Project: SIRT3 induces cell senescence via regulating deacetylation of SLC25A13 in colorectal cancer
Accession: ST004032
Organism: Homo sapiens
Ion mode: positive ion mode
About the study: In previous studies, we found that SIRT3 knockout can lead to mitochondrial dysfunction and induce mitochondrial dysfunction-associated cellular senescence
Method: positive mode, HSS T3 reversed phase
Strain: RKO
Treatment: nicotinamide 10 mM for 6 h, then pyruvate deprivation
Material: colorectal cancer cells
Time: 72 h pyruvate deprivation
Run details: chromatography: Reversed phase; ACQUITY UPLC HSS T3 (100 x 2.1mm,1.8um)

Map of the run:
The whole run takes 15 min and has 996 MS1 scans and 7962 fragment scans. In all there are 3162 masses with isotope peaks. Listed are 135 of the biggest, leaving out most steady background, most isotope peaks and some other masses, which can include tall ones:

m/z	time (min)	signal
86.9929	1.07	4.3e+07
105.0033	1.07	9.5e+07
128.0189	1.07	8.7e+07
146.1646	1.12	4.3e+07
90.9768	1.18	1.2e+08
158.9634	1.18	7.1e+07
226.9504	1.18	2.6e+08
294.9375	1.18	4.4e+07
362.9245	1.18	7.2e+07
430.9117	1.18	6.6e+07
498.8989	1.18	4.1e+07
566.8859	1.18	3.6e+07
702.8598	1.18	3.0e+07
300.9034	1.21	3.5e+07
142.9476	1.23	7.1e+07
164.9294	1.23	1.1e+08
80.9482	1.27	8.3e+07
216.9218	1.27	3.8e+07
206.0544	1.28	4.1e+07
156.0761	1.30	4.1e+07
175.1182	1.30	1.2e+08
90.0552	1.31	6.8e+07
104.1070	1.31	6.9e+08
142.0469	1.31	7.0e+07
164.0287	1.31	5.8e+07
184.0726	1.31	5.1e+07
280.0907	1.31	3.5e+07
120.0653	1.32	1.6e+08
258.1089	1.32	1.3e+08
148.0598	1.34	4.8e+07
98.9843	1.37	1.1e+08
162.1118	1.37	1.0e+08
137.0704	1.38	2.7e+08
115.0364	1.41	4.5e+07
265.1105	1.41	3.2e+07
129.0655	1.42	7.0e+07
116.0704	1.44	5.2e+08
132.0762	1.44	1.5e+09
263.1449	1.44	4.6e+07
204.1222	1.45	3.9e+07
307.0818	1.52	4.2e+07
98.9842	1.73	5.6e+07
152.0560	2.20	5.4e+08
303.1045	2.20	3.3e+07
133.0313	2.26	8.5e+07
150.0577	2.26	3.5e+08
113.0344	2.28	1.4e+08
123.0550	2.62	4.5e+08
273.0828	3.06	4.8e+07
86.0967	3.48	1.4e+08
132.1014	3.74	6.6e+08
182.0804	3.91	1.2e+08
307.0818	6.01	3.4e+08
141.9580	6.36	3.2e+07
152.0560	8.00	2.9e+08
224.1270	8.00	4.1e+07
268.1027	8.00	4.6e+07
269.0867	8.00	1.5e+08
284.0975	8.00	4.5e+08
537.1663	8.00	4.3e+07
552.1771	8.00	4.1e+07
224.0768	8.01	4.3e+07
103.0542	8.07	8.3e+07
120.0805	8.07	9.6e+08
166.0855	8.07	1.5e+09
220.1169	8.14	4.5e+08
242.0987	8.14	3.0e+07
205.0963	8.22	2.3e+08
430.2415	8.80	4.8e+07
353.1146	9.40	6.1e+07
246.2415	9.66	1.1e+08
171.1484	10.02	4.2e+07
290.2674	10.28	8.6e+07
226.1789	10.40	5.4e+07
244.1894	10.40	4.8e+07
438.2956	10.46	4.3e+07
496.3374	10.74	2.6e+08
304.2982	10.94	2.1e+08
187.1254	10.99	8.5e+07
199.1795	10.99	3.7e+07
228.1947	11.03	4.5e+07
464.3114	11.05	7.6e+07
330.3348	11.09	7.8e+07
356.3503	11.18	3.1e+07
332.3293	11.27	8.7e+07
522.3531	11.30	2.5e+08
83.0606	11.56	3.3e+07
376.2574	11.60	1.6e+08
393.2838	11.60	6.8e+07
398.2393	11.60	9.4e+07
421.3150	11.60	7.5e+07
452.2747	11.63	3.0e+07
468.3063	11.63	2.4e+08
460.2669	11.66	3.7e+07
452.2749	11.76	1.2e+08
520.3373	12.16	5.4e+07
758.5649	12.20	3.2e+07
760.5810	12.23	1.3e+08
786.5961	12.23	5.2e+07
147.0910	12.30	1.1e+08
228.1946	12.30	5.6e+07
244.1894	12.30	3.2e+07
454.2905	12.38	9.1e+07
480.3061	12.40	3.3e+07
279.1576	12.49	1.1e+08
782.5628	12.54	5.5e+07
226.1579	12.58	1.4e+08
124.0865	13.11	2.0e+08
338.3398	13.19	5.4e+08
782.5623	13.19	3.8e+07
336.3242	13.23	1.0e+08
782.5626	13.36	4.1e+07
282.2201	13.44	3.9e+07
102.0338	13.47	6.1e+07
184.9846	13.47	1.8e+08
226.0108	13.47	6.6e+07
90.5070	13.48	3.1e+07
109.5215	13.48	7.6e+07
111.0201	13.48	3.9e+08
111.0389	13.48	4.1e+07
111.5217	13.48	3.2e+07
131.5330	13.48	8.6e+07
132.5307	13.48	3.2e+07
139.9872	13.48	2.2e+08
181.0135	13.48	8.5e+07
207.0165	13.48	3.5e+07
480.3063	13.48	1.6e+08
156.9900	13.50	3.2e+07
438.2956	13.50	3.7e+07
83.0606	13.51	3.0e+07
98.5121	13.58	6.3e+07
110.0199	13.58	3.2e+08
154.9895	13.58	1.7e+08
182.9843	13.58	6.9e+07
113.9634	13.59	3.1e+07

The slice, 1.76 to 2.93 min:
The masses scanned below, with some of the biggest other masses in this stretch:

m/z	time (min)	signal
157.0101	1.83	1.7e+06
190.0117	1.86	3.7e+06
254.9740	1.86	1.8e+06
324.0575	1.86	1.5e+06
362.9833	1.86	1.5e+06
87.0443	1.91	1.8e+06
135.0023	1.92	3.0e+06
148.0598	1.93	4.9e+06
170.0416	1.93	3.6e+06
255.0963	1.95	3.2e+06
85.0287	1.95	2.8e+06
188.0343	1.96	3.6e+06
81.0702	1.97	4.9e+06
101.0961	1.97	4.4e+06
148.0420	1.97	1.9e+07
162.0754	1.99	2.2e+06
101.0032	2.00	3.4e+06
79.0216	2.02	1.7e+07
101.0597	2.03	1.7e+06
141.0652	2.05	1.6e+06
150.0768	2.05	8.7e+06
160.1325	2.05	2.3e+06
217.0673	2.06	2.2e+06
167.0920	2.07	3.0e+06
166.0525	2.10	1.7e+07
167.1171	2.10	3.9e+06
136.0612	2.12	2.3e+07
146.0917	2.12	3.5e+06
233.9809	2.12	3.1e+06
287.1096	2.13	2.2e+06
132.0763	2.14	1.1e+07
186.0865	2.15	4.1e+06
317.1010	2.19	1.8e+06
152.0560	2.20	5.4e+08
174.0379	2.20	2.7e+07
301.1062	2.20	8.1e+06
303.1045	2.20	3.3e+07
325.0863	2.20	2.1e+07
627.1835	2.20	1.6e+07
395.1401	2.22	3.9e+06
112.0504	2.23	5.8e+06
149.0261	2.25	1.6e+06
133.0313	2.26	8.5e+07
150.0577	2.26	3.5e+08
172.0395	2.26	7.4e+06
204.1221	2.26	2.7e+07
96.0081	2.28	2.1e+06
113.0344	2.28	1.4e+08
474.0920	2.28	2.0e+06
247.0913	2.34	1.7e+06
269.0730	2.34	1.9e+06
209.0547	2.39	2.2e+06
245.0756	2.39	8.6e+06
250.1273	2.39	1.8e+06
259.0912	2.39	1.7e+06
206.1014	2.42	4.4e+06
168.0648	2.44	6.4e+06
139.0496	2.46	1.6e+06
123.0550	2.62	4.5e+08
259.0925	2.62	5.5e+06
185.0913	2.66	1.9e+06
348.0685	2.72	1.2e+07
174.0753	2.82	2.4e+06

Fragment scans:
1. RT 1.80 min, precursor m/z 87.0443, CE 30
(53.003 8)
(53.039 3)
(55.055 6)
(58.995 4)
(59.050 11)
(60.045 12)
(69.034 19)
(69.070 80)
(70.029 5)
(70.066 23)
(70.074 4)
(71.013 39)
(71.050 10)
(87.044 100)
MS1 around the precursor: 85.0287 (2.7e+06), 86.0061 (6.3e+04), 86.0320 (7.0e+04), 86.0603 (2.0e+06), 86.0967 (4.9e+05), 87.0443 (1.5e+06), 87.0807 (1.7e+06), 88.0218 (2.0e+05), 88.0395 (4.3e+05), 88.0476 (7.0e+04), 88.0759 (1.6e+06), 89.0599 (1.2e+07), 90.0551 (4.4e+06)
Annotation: By mass alone: 71.050 C4H7O+, 71.013 C3H3O2+, 69.034 C4H5O+. The spectrum may be mixed.

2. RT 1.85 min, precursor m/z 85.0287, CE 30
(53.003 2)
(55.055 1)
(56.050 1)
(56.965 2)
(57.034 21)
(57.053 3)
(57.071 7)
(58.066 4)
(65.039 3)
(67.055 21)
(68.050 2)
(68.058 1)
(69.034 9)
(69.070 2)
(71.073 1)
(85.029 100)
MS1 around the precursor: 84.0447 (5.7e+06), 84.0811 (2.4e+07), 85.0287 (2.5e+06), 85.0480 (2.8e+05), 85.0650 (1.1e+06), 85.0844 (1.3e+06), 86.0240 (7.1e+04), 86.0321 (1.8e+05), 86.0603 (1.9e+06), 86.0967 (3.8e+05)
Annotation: Losses from the precursor: CO to 57.034. By mass alone: 69.034 C4H5O+. The spectrum may be mixed.

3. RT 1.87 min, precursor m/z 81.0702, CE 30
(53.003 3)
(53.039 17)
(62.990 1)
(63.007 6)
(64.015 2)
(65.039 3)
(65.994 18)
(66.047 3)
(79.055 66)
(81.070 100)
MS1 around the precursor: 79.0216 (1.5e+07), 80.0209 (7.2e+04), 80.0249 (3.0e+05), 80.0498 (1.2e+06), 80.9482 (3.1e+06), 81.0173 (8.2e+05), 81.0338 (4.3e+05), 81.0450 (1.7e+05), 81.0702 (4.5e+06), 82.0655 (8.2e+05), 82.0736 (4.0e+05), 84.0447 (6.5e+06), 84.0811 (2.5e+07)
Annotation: By mass alone: 79.055 C6H7+. The spectrum may be mixed.

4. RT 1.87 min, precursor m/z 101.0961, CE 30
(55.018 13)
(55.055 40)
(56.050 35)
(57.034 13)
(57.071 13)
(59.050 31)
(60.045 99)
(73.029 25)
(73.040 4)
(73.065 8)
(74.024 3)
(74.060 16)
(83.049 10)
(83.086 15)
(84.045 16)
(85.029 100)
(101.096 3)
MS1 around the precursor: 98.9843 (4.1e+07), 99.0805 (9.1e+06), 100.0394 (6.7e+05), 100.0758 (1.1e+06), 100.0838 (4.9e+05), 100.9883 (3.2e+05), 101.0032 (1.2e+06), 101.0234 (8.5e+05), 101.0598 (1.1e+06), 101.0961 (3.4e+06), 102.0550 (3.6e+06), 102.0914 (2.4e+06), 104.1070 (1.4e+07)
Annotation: Composition C6H13O+; not identified further. Some main peaks are unassigned, so the spectrum may be mixed. The spectrum may be mixed.

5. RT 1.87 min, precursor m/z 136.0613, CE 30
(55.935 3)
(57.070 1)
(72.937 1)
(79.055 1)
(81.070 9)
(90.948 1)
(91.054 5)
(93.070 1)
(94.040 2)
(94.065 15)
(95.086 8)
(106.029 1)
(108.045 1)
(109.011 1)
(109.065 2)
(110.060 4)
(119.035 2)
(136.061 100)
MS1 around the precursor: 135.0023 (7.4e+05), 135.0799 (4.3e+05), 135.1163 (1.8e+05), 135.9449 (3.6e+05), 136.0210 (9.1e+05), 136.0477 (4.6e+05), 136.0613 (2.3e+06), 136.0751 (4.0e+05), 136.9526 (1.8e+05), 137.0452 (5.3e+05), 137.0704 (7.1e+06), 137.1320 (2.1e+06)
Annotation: Composition C5H6N5+; not identified further. The spectrum may be mixed.

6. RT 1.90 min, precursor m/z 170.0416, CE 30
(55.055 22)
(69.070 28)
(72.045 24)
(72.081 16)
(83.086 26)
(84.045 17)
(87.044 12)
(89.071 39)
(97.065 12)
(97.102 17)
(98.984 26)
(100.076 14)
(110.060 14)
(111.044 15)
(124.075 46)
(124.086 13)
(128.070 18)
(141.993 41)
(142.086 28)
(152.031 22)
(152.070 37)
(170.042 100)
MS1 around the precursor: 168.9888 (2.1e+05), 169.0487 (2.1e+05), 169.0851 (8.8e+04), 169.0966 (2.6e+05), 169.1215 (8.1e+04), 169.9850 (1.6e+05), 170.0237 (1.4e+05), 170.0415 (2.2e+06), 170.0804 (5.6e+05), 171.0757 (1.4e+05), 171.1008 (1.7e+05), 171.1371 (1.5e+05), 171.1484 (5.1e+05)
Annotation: Composition C5H9NNaO4+; not identified further. This scan alone may not settle the call.

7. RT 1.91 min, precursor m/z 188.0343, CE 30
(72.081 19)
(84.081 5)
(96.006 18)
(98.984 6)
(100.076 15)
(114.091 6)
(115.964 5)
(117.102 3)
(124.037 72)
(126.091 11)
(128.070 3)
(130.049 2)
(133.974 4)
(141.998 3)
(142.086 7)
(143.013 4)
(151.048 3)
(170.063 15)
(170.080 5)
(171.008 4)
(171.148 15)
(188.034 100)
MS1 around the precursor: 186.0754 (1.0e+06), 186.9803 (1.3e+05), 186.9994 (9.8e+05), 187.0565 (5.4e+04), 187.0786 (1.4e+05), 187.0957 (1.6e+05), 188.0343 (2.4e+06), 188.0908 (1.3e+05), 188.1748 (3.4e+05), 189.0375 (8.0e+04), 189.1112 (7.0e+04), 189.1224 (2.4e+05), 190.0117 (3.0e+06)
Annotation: [M+Na]+ of C5H11NO3S, probably Methionine sulfoxide, C[S+]([O-])CCC(N)C(=O)O.
Annotated peaks:
188.034 = C5H11NNaO3S+ (precursor)
171.008 = C5H8NaO3S+ (loss of NH3)
143.013 = C4H8NaO2S+ (loss of CH3NO)
124.037 = C4H7NNaO2+ (loss of CH4OS)
100.076 = C5H10NO+ (loss of HNaO2S)
96.006 = C2H3NNaO2+ (loss of C3H8OS)
84.081 = C5H10N+ (loss of HNaO3S)
72.081 = C4H10N+ (loss of CHNaO3S)
Possible structures for C5H11NO3S [M+Na]+ (probability):
0.83 Methionine sulfoxide, C[S+]([O-])CCC(N)C(=O)O
0.17 something else

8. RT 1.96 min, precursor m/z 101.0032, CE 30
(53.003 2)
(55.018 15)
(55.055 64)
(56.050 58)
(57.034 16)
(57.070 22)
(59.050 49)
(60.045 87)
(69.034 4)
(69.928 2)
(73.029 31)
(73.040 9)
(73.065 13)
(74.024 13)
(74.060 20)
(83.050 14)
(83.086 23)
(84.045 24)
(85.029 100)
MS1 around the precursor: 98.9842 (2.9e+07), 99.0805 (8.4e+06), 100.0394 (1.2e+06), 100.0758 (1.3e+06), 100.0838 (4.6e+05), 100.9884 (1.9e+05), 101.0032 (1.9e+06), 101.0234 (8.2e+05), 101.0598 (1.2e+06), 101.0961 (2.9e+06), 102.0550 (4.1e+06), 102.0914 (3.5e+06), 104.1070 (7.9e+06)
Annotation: No annotation. The spectrum may be mixed.

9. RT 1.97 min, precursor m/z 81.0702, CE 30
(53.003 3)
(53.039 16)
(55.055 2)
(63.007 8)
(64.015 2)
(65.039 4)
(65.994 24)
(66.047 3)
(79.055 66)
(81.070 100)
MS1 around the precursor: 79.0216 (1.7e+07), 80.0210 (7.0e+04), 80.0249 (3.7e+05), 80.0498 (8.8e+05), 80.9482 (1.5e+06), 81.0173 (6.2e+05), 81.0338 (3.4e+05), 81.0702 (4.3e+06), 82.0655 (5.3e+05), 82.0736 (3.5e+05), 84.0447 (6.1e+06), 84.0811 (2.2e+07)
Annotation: Losses from the precursor: C2H4 to 53.039. By mass alone: 79.055 C6H7+.

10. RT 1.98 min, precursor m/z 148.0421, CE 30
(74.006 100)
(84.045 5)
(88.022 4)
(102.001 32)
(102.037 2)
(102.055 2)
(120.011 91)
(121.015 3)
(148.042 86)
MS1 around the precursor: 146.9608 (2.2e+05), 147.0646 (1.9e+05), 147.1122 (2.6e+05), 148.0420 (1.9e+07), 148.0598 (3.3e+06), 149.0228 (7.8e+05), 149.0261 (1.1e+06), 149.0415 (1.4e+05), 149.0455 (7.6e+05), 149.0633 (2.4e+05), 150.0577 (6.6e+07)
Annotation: Composition C5H10NO2S+; not identified further.
Annotated peaks:
148.042 = C5H10NO2S+ (precursor)
120.011 = C3H6NO2S+ (loss of C2H4)
102.001 = C3H4NOS+ (loss of C2H6O)
84.045 = C4H6NO+ (loss of CH4OS)
74.006 = C2H4NS+ (loss of C3H6O2)

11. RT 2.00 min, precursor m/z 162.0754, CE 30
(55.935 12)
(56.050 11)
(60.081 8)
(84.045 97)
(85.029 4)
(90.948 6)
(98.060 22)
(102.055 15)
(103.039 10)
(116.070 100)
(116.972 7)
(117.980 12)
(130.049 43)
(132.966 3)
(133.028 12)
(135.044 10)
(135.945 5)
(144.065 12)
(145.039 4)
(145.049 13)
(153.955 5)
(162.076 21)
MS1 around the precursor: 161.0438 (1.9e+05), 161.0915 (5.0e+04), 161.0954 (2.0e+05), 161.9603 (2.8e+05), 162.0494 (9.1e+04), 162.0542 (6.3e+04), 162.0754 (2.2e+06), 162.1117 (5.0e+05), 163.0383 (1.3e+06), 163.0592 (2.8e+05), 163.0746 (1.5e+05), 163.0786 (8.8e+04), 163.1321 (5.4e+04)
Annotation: [M+H]+ of C6H11NO4, probably Glutamic acid gamma methyl ester, COC(=O)CCC(N)C(=O)O. Likely class: Carboxylic acids and derivatives.
Annotated peaks:
162.076 = C6H12NO4+ (precursor)
145.049 = C6H9O4+ (loss of NH3)
144.065 = C6H10NO3+ (loss of H2O)
130.049 = C5H8NO3+ (loss of CH4O)
116.070 = C5H10NO2+ (loss of CH2O2)
103.039 = C4H7O3+ (loss of C2H5NO)
102.055 = C4H8NO2+ (loss of C2H4O2)
98.060 = C5H8NO+ (loss of CH2O2 + H2O)
84.045 = C4H6NO+ (loss of C2H6O3)
60.081 = C3H10N+ (loss of C3H2O4)
56.050 = C3H6N+ (loss of C3H6O4)
Possible structures for C6H11NO4 [M+H]+ (probability):
0.74 Glutamic acid gamma methyl ester, COC(=O)CCC(N)C(=O)O
0.26 something else

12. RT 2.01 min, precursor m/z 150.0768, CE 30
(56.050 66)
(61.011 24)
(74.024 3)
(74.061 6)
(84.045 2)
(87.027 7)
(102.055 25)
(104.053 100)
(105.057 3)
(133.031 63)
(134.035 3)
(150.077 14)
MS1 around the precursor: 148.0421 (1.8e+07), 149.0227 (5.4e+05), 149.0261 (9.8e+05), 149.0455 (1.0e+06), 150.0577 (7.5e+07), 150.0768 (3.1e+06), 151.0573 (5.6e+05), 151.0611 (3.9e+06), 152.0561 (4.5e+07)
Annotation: Ion formula probably C6H8N5+. Some main peaks are unassigned, so the spectrum may be mixed. The spectrum may be mixed.

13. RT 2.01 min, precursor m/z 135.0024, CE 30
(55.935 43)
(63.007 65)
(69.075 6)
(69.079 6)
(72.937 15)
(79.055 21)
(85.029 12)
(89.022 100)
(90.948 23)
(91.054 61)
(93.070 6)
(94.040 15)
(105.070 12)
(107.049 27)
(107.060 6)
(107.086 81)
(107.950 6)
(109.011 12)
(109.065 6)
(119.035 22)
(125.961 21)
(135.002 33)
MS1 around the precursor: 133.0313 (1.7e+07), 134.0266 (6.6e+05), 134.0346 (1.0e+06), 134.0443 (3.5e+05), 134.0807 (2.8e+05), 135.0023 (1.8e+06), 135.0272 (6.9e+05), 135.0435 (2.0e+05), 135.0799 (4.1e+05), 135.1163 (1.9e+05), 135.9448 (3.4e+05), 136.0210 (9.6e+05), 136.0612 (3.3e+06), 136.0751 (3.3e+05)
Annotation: Unknown.

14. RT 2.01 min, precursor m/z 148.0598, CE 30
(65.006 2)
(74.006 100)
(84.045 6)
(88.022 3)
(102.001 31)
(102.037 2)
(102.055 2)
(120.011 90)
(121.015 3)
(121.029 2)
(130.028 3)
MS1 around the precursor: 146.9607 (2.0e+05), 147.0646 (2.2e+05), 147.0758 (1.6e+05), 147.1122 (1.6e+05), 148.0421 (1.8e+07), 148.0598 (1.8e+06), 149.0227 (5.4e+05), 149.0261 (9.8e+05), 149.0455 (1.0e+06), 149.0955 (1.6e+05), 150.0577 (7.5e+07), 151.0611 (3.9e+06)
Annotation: Composition C5H10NO4+; not identified further. Some main peaks are unassigned, so the spectrum may be mixed. The spectrum may be mixed.

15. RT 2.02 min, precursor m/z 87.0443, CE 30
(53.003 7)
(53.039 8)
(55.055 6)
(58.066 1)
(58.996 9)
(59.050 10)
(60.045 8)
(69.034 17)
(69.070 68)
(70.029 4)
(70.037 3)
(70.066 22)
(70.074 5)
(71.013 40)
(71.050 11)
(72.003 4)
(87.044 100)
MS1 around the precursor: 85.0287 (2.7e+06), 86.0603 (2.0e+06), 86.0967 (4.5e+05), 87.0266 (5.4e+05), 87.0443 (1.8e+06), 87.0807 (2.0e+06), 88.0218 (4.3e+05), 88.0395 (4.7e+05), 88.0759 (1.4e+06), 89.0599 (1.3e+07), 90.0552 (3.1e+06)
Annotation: By mass alone: 71.050 C4H7O+, 71.013 C3H3O2+. The spectrum may be mixed.

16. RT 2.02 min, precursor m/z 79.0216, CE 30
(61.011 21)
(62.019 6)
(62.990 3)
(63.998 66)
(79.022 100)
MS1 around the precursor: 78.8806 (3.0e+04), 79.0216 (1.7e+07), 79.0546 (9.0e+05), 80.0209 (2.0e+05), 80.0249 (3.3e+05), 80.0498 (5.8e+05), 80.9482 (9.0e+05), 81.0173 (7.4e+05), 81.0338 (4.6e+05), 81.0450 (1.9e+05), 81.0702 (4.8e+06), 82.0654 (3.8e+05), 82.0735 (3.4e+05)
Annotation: Ion formula probably C2H7OS+.
Annotated peaks:
79.022 = C2H7OS+ (precursor)
62.990 = CH3OS+ (loss of CH4)
61.011 = C2H5S+ (loss of H2O)
Possible structures for C2H6OS [M+H]+ (probability):
0.41 Dimethyl sulfoxide, C[S+](C)[O-]
0.04 2-Mercaptoethanol, OCCS
0.55 something else

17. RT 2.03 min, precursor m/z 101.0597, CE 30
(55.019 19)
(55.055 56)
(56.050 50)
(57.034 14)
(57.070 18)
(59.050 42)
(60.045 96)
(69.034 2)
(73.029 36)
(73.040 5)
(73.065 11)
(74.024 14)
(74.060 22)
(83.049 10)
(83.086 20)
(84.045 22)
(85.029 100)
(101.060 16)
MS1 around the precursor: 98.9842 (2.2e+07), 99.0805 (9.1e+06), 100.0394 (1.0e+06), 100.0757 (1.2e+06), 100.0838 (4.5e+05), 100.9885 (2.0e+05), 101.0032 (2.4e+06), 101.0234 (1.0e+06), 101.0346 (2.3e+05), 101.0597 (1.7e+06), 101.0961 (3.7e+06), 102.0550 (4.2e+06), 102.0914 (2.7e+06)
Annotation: Ion formula probably C5H9O2+. The spectrum may be mixed.
Annotated peaks:
101.060 = C5H9O2+ (precursor)
85.029 = C4H5O2+ (loss of CH4)
83.049 = C5H7O+ (loss of H2O)
73.065 = C4H9O+ (loss of CO)
73.029 = C3H5O2+ (loss of C2H4)
59.050 = C3H7O+ (loss of C2H2O)
57.070 = C4H9+ (loss of CO2)
57.034 = C3H5O+ (loss of C2H4O)
55.055 = C4H7+ (loss of CH2O2)
55.019 = C3H3O+ (loss of C2H6O)

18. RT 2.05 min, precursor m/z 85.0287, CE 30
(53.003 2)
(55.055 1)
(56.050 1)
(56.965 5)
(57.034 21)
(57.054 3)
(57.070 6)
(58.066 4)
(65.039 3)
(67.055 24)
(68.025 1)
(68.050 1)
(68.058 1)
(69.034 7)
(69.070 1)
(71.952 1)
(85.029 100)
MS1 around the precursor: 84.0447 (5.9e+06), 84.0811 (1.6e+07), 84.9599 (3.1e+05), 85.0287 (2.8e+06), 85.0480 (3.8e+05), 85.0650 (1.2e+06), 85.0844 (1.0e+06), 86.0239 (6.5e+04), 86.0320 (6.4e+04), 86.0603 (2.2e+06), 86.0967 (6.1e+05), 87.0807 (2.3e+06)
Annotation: Losses from the precursor: CO to 57.034. By mass alone: 69.034 C4H5O+. The spectrum may be mixed.

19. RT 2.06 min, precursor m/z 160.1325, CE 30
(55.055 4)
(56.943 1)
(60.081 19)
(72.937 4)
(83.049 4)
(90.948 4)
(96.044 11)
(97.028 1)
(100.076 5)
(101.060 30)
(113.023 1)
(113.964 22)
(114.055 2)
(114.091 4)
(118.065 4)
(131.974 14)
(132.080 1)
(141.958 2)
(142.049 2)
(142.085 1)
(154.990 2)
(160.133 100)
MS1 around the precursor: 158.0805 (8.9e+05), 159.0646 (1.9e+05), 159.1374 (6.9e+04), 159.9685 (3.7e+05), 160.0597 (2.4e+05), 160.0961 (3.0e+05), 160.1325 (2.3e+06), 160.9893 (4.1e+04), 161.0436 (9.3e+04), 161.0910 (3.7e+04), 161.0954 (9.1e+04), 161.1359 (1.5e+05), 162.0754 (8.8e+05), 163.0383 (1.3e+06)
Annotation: Composition C8H18NO2+; not identified further.
Annotated peaks:
160.133 = C8H18NO2+ (precursor)
114.091 = C6H12NO+ (loss of C2H6O)
101.060 = C5H9O2+ (loss of C3H9N)
100.076 = C5H10NO+ (loss of C3H8O)
83.049 = C5H7O+
60.081 = C3H10N+ (loss of C5H8O2)
55.055 = C4H7+ (loss of C4H11NO2)

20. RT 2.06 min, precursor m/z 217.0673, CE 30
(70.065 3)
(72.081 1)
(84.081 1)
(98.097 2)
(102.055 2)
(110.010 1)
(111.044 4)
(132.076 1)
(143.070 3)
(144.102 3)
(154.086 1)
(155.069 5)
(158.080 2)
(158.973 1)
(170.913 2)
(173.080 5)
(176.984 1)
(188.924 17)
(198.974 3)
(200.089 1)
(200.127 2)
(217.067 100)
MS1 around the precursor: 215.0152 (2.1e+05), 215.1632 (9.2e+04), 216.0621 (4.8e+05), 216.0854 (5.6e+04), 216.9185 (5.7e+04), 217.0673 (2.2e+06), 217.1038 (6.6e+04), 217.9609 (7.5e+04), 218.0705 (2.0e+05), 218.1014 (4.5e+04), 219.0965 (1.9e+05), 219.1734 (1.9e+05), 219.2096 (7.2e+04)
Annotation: No confident match or formula.

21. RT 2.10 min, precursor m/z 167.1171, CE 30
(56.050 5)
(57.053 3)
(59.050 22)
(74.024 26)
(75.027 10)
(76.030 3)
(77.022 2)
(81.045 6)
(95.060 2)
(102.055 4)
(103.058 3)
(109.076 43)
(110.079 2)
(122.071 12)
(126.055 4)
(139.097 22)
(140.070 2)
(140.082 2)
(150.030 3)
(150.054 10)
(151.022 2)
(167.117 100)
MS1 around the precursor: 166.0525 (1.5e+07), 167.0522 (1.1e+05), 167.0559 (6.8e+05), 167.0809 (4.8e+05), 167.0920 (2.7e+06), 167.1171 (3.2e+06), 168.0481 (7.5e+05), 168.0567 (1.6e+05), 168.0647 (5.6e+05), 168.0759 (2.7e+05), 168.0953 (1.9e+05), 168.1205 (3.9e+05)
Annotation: Ion formula probably C9H15N2O+. The spectrum may be mixed.

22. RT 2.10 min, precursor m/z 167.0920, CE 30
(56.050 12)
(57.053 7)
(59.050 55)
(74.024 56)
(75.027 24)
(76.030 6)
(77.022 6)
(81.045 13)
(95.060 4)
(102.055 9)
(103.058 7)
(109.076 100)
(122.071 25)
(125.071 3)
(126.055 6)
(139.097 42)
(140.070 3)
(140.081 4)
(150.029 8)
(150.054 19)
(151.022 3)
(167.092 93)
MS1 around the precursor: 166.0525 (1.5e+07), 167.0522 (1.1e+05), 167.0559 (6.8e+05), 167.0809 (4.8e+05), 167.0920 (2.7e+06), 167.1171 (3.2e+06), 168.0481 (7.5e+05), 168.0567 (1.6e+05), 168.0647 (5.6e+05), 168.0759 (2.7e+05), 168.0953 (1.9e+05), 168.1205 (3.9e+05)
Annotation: Likely formula C7H10N4O ([M+H]+, ion C7H11N4O+). The spectrum may be mixed.
Annotated peaks:
167.092 = C7H11N4O+ (precursor)
140.081 = C6H10N3O+ (loss of HCN)
139.097 = C6H11N4+ (loss of CO)
122.071 = C6H8N3+ (loss of CH3NO)
109.076 = C6H9N2+ (loss of CH2N2O)
95.060 = C5H7N2+ (loss of C2H4N2O)
81.045 = C4H5N2+ (loss of C3H6N2O)
59.050 = C3H7O+ (loss of C4H4N4)
56.050 = C3H6N+ (loss of C4H5N3O)
Possible structures for C7H10N4O [M+H]+ (probability):
0.50 4-amino-5-formamidomethyl-2-methylpyrimidine, Cc1ncc(CNC=O)c(N)n1
0.50 something else

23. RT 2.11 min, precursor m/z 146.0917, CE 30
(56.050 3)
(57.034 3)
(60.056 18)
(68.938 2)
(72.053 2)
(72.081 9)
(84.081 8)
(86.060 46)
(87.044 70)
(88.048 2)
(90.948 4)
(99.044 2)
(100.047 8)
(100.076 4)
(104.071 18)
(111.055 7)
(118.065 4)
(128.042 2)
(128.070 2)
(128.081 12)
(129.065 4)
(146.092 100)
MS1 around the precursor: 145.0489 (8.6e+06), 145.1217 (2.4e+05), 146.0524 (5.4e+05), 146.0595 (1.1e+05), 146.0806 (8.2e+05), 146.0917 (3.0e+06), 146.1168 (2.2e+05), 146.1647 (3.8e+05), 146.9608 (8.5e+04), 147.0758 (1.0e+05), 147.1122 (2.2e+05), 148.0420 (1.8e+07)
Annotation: Formula C5H11N3O2, ion [M+H]+. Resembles 4-guanidinobutanoic acid (N=C(N)NCCCC(=O)O) but not peak for peak; possibly an isomer.
Annotated peaks:
146.092 = C5H12N3O2+ (precursor)
129.065 = C5H9N2O2+ (loss of NH3)
128.081 = C5H10N3O+ (loss of H2O)
111.055 = C5H7N2O+ (loss of H2O + NH3)
104.071 = C4H10NO2+ (loss of CH2N2)
87.044 = C4H7O2+ (loss of CH5N3)
86.060 = C4H8NO+ (loss of CH4N2O)

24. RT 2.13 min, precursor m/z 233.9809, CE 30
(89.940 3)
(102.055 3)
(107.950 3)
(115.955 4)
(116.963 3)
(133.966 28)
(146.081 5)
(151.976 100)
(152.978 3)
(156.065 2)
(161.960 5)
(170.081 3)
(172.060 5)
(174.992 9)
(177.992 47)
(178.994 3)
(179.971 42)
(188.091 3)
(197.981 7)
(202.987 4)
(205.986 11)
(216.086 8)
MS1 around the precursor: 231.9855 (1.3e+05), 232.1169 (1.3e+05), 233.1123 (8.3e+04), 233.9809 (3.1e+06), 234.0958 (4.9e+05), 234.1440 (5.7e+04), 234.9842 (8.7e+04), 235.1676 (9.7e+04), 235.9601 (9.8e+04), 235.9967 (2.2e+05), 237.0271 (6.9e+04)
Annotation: Probably not a sample metabolite as such: iron adduct ion, FeC6H10O6+.

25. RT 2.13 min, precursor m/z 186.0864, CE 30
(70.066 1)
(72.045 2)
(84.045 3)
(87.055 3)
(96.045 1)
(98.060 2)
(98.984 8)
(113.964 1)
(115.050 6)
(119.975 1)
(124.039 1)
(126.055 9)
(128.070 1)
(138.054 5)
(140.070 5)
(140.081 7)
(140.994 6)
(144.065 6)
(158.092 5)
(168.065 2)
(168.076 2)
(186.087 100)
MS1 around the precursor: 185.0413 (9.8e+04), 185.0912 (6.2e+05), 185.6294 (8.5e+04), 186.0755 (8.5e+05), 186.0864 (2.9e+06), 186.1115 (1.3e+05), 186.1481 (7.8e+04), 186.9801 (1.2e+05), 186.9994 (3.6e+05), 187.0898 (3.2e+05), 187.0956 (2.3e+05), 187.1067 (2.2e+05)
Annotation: Ion formula probably C7H12N3O3+.
Annotated peaks:
186.087 = C7H12N3O3+ (precursor)
168.076 = C7H10N3O2+ (loss of H2O)
158.092 = C6H12N3O2+ (loss of CO)
144.065 = C6H10NO3+ (loss of CH2N2)
140.081 = C6H10N3O+ (loss of CH2O2)
128.070 = C6H10NO2+ (loss of CH2N2O)
126.055 = C6H8NO2+ (loss of CH4N2O)
124.039 = C6H6NO2+ (loss of CH6N2O)
115.050 = C4H7N2O2+ (loss of C3H5NO)
98.060 = C5H8NO+ (loss of C2H4N2O2)
96.045 = C5H6NO+ (loss of C2H6N2O2)
87.055 = C3H7N2O+ (loss of C4H5NO2)
84.045 = C4H6NO+ (loss of C3H6N2O2)
72.045 = C3H6NO+ (loss of C4H6N2O2)
70.066 = C4H8N+ (loss of C3H4N2O3)

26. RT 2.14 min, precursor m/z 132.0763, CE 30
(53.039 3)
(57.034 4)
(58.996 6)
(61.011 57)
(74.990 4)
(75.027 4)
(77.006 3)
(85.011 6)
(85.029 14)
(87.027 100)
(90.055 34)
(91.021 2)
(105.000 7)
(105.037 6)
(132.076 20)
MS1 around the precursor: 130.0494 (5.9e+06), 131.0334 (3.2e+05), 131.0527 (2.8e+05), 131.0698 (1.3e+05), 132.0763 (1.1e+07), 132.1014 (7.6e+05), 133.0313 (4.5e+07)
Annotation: Composition C4H10N3O2+; not identified further. Some main peaks are unassigned, so the spectrum may be mixed.

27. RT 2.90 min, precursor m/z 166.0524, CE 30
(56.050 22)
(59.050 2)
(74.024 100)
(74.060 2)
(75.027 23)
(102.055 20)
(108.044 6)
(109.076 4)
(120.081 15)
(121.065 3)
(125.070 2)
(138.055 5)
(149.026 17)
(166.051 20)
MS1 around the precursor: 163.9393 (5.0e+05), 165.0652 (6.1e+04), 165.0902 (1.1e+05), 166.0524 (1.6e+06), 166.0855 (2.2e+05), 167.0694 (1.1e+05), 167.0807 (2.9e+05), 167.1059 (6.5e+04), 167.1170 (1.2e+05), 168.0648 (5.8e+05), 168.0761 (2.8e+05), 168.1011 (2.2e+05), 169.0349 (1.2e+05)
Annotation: Methionine sulfoxide, C5H11NO3S, [M+H]+, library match (level 2). SMILES CS(=O)CCC(N)C(=O)O.
Annotated peaks:
149.026 = C5H9O3S+ (loss of NH3)
102.055 = C4H8NO2+ (loss of CH4OS)
74.060 = C3H8NO+ (loss of C2H4O2S)
74.024 = C2H4NO2+ (loss of C3H8OS)
56.050 = C3H6N+ (loss of C2H6O3S)

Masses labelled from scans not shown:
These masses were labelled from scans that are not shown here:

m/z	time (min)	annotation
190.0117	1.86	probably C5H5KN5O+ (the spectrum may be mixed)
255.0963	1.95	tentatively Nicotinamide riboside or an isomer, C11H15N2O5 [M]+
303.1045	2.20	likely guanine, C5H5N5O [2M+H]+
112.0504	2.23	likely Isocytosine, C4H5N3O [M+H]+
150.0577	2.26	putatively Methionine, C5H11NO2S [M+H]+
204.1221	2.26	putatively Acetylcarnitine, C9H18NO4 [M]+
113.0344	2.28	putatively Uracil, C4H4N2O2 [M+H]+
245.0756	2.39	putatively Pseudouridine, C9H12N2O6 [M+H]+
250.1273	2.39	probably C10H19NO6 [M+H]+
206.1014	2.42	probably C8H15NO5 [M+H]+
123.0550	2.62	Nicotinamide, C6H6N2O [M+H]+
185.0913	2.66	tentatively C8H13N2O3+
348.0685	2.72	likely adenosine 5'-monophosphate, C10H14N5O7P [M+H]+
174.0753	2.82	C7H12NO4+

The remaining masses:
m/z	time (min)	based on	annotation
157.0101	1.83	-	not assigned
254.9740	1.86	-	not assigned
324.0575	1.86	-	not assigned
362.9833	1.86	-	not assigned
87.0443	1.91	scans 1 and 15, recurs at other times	not assigned (perhaps background, or a peak's tail)
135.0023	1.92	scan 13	not assigned
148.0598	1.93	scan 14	probably C5H10NO4+ (the spectrum may be mixed)
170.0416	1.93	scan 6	probably C5H9NNaO4+
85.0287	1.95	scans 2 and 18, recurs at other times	not assigned (perhaps background, or a peak's tail)
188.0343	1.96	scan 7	likely Methionine sulfoxide, C5H11NO3S [M+Na]+
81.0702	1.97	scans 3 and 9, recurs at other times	not assigned (perhaps background, or a peak's tail)
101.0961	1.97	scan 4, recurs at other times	probably C6H13O+ (the spectrum may be mixed) (perhaps background, or a peak's tail)
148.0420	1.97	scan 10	C5H10NO2S+
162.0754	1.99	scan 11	likely Glutamic acid gamma methyl ester, C6H11NO4 [M+H]+
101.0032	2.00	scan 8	not assigned
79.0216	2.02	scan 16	tentatively C2H7OS+
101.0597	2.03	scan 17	tentatively C5H9O2+ (the spectrum may be mixed)
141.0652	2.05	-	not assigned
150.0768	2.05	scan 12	tentatively C6H8N5+ (the spectrum may be mixed)
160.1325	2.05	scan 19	C8H18NO2+
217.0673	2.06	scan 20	not assigned
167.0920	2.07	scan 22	probably C7H10N4O [M+H]+ (the spectrum may be mixed)
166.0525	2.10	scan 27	putatively Methionine sulfoxide, C5H11NO3S [M+H]+
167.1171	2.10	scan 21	tentatively C9H15N2O+ (the spectrum may be mixed)
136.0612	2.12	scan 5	probably C5H6N5+ (the spectrum may be mixed)
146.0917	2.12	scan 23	tentatively 4-guanidinobutanoic acid or an isomer, C5H11N3O2 [M+H]+
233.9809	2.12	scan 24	probably an iron adduct ion
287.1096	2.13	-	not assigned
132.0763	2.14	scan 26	probably C4H10N3O2+ (the spectrum may be mixed)
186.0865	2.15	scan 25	tentatively C7H12N3O3+
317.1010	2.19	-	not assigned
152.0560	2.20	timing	probably [M+H]+ of the molecule that gives 303.1045 (likely guanine)
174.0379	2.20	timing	probably [M+Na]+ of the molecule that gives 303.1045 (likely guanine)
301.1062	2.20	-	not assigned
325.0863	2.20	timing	probably [2M+Na]+ of the molecule that gives 303.1045 (likely guanine)
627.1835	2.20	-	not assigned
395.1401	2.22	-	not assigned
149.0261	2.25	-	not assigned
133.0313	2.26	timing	probably [M+H-NH3]+ of the molecule that gives 150.0577 (putatively Methionine)
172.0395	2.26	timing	probably [M+Na]+ of the molecule that gives 150.0577 (putatively Methionine)
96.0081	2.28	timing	probably [M+H-NH3]+ of the molecule that gives 113.0344 (putatively Uracil)
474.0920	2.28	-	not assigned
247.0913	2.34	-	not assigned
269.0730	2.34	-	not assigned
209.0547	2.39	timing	probably [M+H-2H2O]+ of the molecule that gives 245.0756 (putatively Pseudouridine)
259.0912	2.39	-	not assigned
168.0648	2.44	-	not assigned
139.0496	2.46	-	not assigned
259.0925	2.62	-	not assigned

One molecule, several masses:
- At 2.20 min, 4 masses probably come from one molecule, likely guanine (C5H5N5O): 303.1045 [2M+H]+, 152.0560 [M+H]+, 174.0379 [M+Na]+ and 325.0863 [2M+Na]+.
- At 2.26 min, 3 masses probably come from one molecule, putatively Methionine (C5H11NO2S): 150.0577 [M+H]+, 172.0395 [M+Na]+ and 133.0313 [M+H-NH3]+.
- At 2.28 min, 2 masses probably come from one molecule, putatively Uracil (C4H4N2O2): 113.0344 [M+H]+ and 96.0081 [M+H-NH3]+.
- At 2.39 min, 2 masses probably come from one molecule, putatively Pseudouridine (C9H12N2O6): 245.0756 [M+H]+ and 209.0547 [M+H-2H2O]+.